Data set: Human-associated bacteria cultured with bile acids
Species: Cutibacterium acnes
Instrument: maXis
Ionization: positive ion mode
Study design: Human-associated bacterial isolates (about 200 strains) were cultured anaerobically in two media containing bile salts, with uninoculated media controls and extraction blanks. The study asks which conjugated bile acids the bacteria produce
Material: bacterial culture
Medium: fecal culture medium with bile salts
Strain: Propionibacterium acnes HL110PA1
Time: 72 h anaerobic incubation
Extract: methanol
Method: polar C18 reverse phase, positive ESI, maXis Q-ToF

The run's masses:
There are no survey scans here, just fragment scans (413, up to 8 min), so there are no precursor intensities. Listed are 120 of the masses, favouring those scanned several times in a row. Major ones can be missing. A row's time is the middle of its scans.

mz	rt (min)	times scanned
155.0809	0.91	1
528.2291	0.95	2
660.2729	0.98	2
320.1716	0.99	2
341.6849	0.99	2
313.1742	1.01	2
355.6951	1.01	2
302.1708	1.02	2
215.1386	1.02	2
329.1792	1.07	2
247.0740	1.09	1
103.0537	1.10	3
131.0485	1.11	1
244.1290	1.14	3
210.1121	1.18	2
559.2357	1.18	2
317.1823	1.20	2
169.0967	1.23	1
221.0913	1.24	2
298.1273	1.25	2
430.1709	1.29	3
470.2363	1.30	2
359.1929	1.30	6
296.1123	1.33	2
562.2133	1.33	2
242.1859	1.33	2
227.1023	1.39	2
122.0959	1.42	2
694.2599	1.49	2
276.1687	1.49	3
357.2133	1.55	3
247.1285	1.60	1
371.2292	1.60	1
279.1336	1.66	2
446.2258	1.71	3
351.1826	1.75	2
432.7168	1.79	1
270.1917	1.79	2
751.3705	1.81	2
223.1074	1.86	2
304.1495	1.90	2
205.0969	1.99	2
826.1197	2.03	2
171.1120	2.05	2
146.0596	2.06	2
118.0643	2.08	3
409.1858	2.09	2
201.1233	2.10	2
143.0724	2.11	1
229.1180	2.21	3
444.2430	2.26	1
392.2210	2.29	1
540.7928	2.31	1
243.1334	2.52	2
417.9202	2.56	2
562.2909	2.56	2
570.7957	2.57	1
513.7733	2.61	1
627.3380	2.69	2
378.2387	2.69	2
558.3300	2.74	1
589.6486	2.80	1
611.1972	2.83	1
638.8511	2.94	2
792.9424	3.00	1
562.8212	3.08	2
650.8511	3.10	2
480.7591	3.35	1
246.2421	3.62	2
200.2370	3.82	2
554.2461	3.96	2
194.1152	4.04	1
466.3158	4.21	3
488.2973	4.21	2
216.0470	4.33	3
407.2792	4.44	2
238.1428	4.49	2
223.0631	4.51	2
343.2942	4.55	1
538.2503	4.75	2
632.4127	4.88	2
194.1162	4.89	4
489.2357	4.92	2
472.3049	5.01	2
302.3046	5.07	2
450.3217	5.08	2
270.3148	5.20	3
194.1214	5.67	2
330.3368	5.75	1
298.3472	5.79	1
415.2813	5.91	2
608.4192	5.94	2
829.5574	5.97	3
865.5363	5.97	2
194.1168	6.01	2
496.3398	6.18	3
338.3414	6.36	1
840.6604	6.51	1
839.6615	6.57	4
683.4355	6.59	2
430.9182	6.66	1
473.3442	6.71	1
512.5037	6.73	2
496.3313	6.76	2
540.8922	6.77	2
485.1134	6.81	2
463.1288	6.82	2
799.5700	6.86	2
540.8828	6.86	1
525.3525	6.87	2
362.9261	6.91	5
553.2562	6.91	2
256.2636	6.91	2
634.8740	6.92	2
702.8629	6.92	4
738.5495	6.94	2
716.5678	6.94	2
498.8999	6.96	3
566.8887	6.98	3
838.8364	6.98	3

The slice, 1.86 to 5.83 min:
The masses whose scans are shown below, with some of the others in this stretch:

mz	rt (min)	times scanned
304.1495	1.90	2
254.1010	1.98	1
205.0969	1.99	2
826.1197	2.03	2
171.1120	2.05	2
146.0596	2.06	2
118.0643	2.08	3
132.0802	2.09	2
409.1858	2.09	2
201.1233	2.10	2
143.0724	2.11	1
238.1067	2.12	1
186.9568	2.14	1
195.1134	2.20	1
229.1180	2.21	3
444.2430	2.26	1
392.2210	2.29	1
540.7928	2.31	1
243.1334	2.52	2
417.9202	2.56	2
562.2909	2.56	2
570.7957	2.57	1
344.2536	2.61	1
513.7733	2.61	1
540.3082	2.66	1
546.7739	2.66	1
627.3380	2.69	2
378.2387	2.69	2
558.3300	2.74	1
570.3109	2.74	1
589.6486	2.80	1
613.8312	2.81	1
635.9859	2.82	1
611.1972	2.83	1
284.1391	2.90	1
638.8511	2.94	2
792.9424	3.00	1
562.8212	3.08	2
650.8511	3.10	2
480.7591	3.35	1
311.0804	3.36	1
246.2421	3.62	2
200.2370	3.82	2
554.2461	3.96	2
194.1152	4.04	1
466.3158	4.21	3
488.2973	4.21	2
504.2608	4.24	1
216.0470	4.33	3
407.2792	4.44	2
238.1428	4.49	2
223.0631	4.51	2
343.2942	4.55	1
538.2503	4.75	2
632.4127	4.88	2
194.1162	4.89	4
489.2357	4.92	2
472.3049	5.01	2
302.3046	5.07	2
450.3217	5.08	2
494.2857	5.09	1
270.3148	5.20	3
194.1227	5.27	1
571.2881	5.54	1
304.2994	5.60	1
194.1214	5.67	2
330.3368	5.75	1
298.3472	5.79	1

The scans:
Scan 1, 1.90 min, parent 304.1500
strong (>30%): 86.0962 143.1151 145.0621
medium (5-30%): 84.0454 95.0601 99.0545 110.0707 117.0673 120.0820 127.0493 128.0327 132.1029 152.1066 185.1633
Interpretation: Tentative composition C12H22N3O6+. (p = 0.52).
Fragment ions: 86.0962 C5H12N+; 95.0601 C5H7N2+; 99.0545 C4H7N2O+; 110.0707 C5H8N3+; 127.0493 C5H7N2O2+; 128.0327 C5H6NO3+; 145.0621 C8H7N3+•; 152.1066 C9H14NO+; 185.1633 C10H21N2O+
Chance of each structure for C12H21N3O6 [M+H]+: Gly-Asp-Leu, CC(C)CC(NC(=O)C(CC(=O)O)NC(=O)CN)C(=O)O, p=21%; Asp-Gly-Leu, CC(C)CC(NC(=O)CNC(=O)C(N)CC(=O)O)C(=O)O, p=6%; Gly-Asp-Ile, CCC(C)C(NC(=O)C(CC(=O)O)NC(=O)CN)C(=O)O, p=4%; Asp-Gly-Ile, CCC(C)C(NC(=O)CNC(=O)C(N)CC(=O)O)C(=O)O, p=4%; Leu-Gly-Asp, CC(C)CC(N)C(=O)NCC(=O)NC(CC(=O)O)C(=O)O, p=3%; other, p=62%

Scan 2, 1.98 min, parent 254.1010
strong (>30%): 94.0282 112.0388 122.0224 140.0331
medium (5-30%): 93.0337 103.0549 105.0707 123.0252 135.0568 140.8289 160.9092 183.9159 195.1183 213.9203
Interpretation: Ion C12H16NO5+, likely [M+H]+ of C12H15NO5; structure open. This scan alone may not settle the call. (p = 0.75).
Fragment ions: 93.0337 C6H5O+; 94.0282 C5H4NO+; 112.0388 C5H6NO2+; 122.0224 C6H4NO2+; 140.0331 C6H6NO3+

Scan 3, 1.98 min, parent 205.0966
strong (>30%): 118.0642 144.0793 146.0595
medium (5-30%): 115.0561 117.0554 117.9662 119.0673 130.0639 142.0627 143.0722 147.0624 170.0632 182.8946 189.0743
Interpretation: Ion C11H13N2O2+, likely [M+H]+ of C11H12N2O2; structure open. This scan alone may not settle the call. (p = 0.78).
Fragment ions: 118.0642 C8H8N+ (loss of C3H5NO2); 130.0639 C9H8N+ (loss of C2H5NO2); 143.0722 C10H9N+•; 144.0793 C10H10N+ (loss of CH3NO2); 146.0595 C9H8NO+ (loss of C2H5NO)
Chance of each structure for C11H12N2O2 [M+H]+: Tryptophan, NC(Cc1c[nH]c2ccccc12)C(=O)O, p=25%; 2-amino-2-(1-methylindol-3-yl)acetic acid, Cn1cc(C(N)C(=O)O)c2ccccc21, p=3%; other, p=72%

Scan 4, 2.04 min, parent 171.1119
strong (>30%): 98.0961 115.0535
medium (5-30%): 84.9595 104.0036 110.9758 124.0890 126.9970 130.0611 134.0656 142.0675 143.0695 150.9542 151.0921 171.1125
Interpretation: Composition C8H15N2O2+; not identified further. This scan alone may not settle the call. Some main peaks are unassigned, so the spectrum may be mixed.

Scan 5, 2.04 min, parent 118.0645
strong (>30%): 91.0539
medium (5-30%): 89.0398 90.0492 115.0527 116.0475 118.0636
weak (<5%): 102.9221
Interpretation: Composition C8H8N+; not identified further. This scan alone may not settle the call. (p = 0.94).
Fragment ions: 91.0539 C7H7+ (loss of HCN); 118.0636 C8H8N+ (precursor)

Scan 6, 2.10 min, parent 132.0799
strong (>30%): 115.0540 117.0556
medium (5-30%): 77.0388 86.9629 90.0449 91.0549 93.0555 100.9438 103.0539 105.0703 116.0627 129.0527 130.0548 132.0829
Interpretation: Composition C9H10N+; not identified further. This scan alone may not settle the call.

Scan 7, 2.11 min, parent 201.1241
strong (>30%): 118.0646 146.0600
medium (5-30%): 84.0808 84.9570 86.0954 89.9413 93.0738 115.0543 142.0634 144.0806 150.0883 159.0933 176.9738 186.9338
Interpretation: Tentative composition C9H17N2O3+. This scan alone may not settle the call.

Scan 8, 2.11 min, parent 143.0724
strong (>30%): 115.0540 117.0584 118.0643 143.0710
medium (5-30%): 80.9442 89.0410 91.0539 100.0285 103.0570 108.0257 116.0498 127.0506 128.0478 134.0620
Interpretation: Neutral losses: 3 H2O to 89.0410. By mass alone: 116.0498 C8H6N+, 115.0540 C9H7+.

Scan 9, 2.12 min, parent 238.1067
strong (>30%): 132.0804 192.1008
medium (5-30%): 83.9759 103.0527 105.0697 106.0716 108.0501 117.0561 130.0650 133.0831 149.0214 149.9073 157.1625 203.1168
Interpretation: Tentative composition C12H16NO4+. (p = 0.85). Class: Carboxylic acids and derivatives.
Fragment ions: 105.0697 C8H9+; 117.0561 C8H7N+•; 130.0650 C9H8N+; 132.0804 C9H10N+; 192.1008 C11H14NO2+ (loss of CH2O2)

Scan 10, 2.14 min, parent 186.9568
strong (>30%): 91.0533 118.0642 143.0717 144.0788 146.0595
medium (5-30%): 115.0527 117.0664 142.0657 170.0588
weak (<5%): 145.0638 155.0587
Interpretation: No annotation.

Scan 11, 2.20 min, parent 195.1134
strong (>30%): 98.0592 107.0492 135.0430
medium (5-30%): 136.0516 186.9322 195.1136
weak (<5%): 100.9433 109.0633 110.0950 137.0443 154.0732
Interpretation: Tentative composition C10H15N2O2+. This scan alone may not settle the call. (p = 0.88).
Fragment ions: 98.0592 C5H8NO+ (loss of C5H7NO); 107.0492 C7H7O+ (loss of C3H8N2O); 110.0950 C7H12N+ (loss of C3H3NO2); 135.0430 C8H7O2+ (loss of C2H8N2); 195.1136 C10H15N2O2+ (precursor)

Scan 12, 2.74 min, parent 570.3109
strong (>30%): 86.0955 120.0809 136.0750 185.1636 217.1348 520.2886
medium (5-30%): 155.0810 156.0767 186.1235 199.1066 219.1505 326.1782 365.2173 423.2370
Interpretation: Ranked ion formulas (unconfirmed): C33H45KN3O3+ 0.34. By mass alone: 120.0809 C8H10N+, 86.0955 C5H12N+. Often a marker: 120.0809 (phenylalanine immonium), 86.0955 (leucine or isoleucine immonium); isomers are possible.

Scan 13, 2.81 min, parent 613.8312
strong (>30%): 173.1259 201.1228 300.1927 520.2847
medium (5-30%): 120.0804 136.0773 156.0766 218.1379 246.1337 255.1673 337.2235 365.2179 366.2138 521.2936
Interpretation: By mass alone: 120.0804 C8H10N+. Often a marker: 120.0804 (phenylalanine immonium); isomers are possible.

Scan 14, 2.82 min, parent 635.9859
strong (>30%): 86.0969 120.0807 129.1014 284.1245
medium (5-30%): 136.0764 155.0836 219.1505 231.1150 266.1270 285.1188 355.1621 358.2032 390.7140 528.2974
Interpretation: By mass alone: 120.0807 C8H10N+, 86.0969 C5H12N+. Often a marker: 120.0807 (phenylalanine immonium), 86.0969 (leucine or isoleucine immonium); isomers are possible.

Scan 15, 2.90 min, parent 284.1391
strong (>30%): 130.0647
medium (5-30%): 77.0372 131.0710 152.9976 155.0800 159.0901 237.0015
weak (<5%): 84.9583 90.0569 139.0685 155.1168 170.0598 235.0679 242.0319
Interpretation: [M+H]+ of C16H17N3O2; a weak lead is cyclo(L-Trp-L-Pro), O=C1NC(Cc2c[nH]c3ccccc23)C(=O)N2CCCC12 or something close to it. (p = 0.58).
Fragment ions: 77.0372 C6H5+; 130.0647 C9H8N+; 155.0800 C7H11N2O2+; 159.0901 C10H11N2+; 170.0598 C11H8NO+

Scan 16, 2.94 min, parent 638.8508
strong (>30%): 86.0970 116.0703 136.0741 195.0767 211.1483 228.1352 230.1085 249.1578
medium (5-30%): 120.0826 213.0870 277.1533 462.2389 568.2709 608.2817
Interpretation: By mass alone: 116.0703 C5H10NO2+, 86.0970 C5H12N+.

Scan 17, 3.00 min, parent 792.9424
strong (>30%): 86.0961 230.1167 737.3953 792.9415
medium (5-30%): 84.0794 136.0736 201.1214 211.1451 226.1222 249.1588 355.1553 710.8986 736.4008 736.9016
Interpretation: By mass alone: 86.0961 C5H12N+. Often a marker: 86.0961 (leucine or isoleucine immonium); isomers are possible.

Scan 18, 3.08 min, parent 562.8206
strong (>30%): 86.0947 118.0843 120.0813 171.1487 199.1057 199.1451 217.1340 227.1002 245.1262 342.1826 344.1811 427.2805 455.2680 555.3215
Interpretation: By mass alone: 171.1487 C9H19N2O+.

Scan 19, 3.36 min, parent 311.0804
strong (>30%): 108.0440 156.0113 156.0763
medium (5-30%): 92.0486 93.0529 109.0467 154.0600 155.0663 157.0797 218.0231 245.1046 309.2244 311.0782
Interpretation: Likely Sulfadimethoxine, COc1cc(NS(=O)(=O)c2ccc(N)cc2)nc(OC)n1 (C12H14N4O4S, [M+H]+). (p = 0.77). Class: Benzene and substituted derivatives.
Fragment ions: 92.0486 C6H6N+ (*c1ccc(N)cc1); 108.0440 C6H6NO+; 154.0600 C6H8N3O2+ (*Nc1cc(OC)nc(OC)n1); 156.0113 C6H6NO2S+ (*S(=O)(=O)c1ccc(N)cc1); 156.0763 C6H10N3O2+ (*Nc1cc(OC)nc(OC)n1); 218.0231 C6H8N3O4S+ (*S(=O)(=O)Nc1cc(OC)nc(OC)n1); 311.0782 C12H15N4O4S+ (precursor)
Chance of each structure for C12H14N4O4S [M+H]+: Sulfadimethoxine, COc1cc(NS(=O)(=O)c2ccc(N)cc2)nc(OC)n1, p=77%; sulphamoprine, COc1cc(OC)nc(NS(=O)(=O)c2ccc(N)cc2)n1, p=9%; Sulfadoxine, COc1ncnc(NS(=O)(=O)c2ccc(N)cc2)c1OC, p=5%; other, p=9%

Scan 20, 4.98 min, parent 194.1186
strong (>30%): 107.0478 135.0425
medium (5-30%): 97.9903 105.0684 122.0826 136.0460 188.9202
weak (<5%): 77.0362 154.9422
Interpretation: Tentative composition C11H16NO2+. This scan alone may not settle the call. (p = 0.84).
Fragment ions: 105.0684 C8H9+ (loss of C3H7NO2); 107.0478 C7H7O+ (loss of C4H9NO); 135.0425 C8H7O2+ (loss of C3H9N)
Chance of each structure for C11H16NO2 [M]+: (4-carboxyphenyl)methyl-trimethylazanium, C[N+](C)(C)Cc1ccc(C(=O)O)cc1, p=19%; other, p=81%

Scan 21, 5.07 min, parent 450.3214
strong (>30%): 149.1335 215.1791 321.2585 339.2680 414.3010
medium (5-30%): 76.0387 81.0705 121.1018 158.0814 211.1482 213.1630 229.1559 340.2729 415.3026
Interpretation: Composition C26H44NO5+; not identified further.

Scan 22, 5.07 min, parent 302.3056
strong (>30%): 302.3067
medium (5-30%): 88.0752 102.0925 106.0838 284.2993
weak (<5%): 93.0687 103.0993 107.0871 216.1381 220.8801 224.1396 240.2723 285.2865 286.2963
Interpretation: By mass alone: 93.0687 C7H9+, 88.0752 C4H10NO+.

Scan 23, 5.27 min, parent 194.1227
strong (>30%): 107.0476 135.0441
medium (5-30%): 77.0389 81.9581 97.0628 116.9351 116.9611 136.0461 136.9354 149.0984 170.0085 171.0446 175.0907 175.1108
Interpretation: Not annotated.

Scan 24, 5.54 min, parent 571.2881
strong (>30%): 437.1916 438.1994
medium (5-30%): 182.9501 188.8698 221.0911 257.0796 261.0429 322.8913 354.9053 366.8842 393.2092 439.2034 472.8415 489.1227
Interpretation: Tentative composition C32H43O9+. This scan alone may not settle the call. (p = 0.70).
Fragment ions: 257.0796 C15H13O4+; 393.2092 C18H33O9+; 437.1916 C26H29O6+; 438.1994 C26H30O6+•

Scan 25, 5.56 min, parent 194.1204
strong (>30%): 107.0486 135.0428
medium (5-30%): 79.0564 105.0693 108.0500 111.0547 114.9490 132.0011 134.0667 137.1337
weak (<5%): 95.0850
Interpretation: No annotation.

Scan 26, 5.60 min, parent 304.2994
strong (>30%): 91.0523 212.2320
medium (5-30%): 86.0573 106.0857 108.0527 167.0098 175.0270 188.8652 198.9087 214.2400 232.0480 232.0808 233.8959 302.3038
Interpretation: Tentative composition C21H38N+. Some main peaks are unassigned, so the spectrum may be mixed.

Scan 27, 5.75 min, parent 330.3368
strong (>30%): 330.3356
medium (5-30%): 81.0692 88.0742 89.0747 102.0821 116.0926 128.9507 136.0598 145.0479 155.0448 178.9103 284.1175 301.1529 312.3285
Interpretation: Tentative composition C20H44NO2+.

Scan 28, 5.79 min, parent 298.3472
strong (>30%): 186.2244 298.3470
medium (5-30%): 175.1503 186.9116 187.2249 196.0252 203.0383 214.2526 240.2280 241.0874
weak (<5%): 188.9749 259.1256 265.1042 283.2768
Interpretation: Composition C20H44N+; not identified further. This scan alone may not settle the call.

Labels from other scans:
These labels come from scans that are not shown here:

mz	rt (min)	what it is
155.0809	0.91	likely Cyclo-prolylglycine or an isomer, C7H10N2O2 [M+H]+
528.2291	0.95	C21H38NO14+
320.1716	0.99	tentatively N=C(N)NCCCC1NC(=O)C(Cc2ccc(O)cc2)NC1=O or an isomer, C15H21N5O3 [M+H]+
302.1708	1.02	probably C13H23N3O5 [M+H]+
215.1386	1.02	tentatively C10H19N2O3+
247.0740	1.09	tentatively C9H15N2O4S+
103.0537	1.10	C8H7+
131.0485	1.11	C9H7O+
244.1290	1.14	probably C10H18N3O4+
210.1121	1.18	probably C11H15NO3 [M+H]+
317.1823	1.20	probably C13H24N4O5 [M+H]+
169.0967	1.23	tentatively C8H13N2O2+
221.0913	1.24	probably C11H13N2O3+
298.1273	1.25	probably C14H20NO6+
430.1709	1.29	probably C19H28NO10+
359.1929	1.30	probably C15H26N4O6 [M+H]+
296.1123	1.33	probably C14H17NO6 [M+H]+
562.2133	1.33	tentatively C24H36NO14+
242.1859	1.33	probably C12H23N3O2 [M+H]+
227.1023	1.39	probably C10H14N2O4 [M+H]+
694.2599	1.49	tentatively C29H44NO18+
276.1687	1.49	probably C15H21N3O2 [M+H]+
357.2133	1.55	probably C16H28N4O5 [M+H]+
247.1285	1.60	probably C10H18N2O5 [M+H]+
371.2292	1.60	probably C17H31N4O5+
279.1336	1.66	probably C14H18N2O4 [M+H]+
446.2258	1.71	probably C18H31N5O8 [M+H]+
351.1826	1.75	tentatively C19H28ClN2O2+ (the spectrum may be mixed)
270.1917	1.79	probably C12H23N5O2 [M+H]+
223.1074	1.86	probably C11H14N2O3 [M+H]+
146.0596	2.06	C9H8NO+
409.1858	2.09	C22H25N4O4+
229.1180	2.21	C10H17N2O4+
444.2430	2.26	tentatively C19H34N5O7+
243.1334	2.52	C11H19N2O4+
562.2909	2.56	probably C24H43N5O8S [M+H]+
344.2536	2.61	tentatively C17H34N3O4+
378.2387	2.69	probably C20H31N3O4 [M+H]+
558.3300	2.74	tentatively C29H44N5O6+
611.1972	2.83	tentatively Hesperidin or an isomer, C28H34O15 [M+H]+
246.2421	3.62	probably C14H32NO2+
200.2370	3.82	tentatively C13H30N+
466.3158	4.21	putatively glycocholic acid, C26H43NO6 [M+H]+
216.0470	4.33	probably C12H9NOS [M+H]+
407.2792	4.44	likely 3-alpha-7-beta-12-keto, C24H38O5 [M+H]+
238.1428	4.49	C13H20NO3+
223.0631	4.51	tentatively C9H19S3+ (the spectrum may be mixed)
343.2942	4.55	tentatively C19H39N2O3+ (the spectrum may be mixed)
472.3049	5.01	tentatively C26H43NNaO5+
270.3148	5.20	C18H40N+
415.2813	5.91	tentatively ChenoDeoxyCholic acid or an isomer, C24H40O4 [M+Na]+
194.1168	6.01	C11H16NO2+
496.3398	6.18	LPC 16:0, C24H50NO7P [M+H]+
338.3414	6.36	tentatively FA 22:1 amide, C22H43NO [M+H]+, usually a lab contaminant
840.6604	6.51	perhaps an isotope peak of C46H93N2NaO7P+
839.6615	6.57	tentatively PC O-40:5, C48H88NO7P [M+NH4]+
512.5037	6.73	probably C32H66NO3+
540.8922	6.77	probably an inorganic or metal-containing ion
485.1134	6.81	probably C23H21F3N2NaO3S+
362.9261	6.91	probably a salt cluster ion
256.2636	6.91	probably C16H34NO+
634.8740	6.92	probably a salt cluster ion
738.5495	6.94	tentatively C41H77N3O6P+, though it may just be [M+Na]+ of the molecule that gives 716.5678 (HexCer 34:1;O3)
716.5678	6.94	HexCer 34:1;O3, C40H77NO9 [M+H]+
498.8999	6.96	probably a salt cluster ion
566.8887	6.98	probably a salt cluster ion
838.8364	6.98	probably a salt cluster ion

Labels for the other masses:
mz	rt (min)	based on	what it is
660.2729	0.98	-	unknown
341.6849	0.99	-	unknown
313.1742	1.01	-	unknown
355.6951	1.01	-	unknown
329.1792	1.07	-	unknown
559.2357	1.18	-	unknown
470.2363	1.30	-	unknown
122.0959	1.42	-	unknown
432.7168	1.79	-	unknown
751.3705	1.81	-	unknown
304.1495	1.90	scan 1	tentatively C12H22N3O6+
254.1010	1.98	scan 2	probably C12H15NO5 [M+H]+
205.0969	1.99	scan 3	probably C11H12N2O2 [M+H]+
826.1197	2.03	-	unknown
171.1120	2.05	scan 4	probably C8H15N2O2+ (the spectrum may be mixed)
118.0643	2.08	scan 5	probably C8H8N+
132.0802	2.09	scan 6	probably C9H10N+
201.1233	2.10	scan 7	tentatively C9H17N2O3+
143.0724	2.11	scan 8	unknown
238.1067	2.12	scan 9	tentatively C12H16NO4+
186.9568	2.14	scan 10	unknown
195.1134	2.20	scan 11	tentatively C10H15N2O2+
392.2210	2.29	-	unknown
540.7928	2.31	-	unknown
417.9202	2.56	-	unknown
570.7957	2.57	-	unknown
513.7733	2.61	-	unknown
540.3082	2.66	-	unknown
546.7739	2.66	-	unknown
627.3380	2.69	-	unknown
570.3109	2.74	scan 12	unknown
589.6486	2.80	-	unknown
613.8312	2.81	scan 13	unknown
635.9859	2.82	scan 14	unknown
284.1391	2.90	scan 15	tentatively cyclo(L-Trp-L-Pro) or an isomer, C16H17N3O2 [M+H]+
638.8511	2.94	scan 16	unknown
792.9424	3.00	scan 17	unknown
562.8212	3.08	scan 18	unknown
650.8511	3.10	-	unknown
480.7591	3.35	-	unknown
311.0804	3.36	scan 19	likely Sulfadimethoxine, C12H14N4O4S [M+H]+, often an added standard
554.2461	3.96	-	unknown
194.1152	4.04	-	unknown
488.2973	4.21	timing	probably [M+Na]+ of the molecule that gives 466.3158 (putatively glycocholic acid)
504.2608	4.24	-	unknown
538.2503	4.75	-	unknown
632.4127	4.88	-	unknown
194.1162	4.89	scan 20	tentatively C11H16NO2+
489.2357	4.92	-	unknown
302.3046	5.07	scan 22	unknown
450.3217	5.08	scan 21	probably C26H44NO5+
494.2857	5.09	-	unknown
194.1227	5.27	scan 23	unknown
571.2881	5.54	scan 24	tentatively C32H43O9+
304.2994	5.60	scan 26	tentatively C21H38N+ (the spectrum may be mixed)
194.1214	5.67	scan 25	unknown
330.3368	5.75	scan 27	tentatively C20H44NO2+
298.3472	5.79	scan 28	probably C20H44N+
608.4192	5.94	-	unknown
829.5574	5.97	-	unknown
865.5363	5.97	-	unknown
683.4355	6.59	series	likely an ethoxylated polymer, one of a series 44.026 Da apart in neutral mass
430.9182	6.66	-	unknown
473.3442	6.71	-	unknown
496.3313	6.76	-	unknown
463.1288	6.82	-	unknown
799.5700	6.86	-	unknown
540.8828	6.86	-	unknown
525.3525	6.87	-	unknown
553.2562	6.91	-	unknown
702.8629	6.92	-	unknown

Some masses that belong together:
- At 4.21 min, 2 masses probably come from one molecule, putatively glycocholic acid (C26H43NO6): 466.3158 [M+H]+ and 488.2973 [M+Na]+.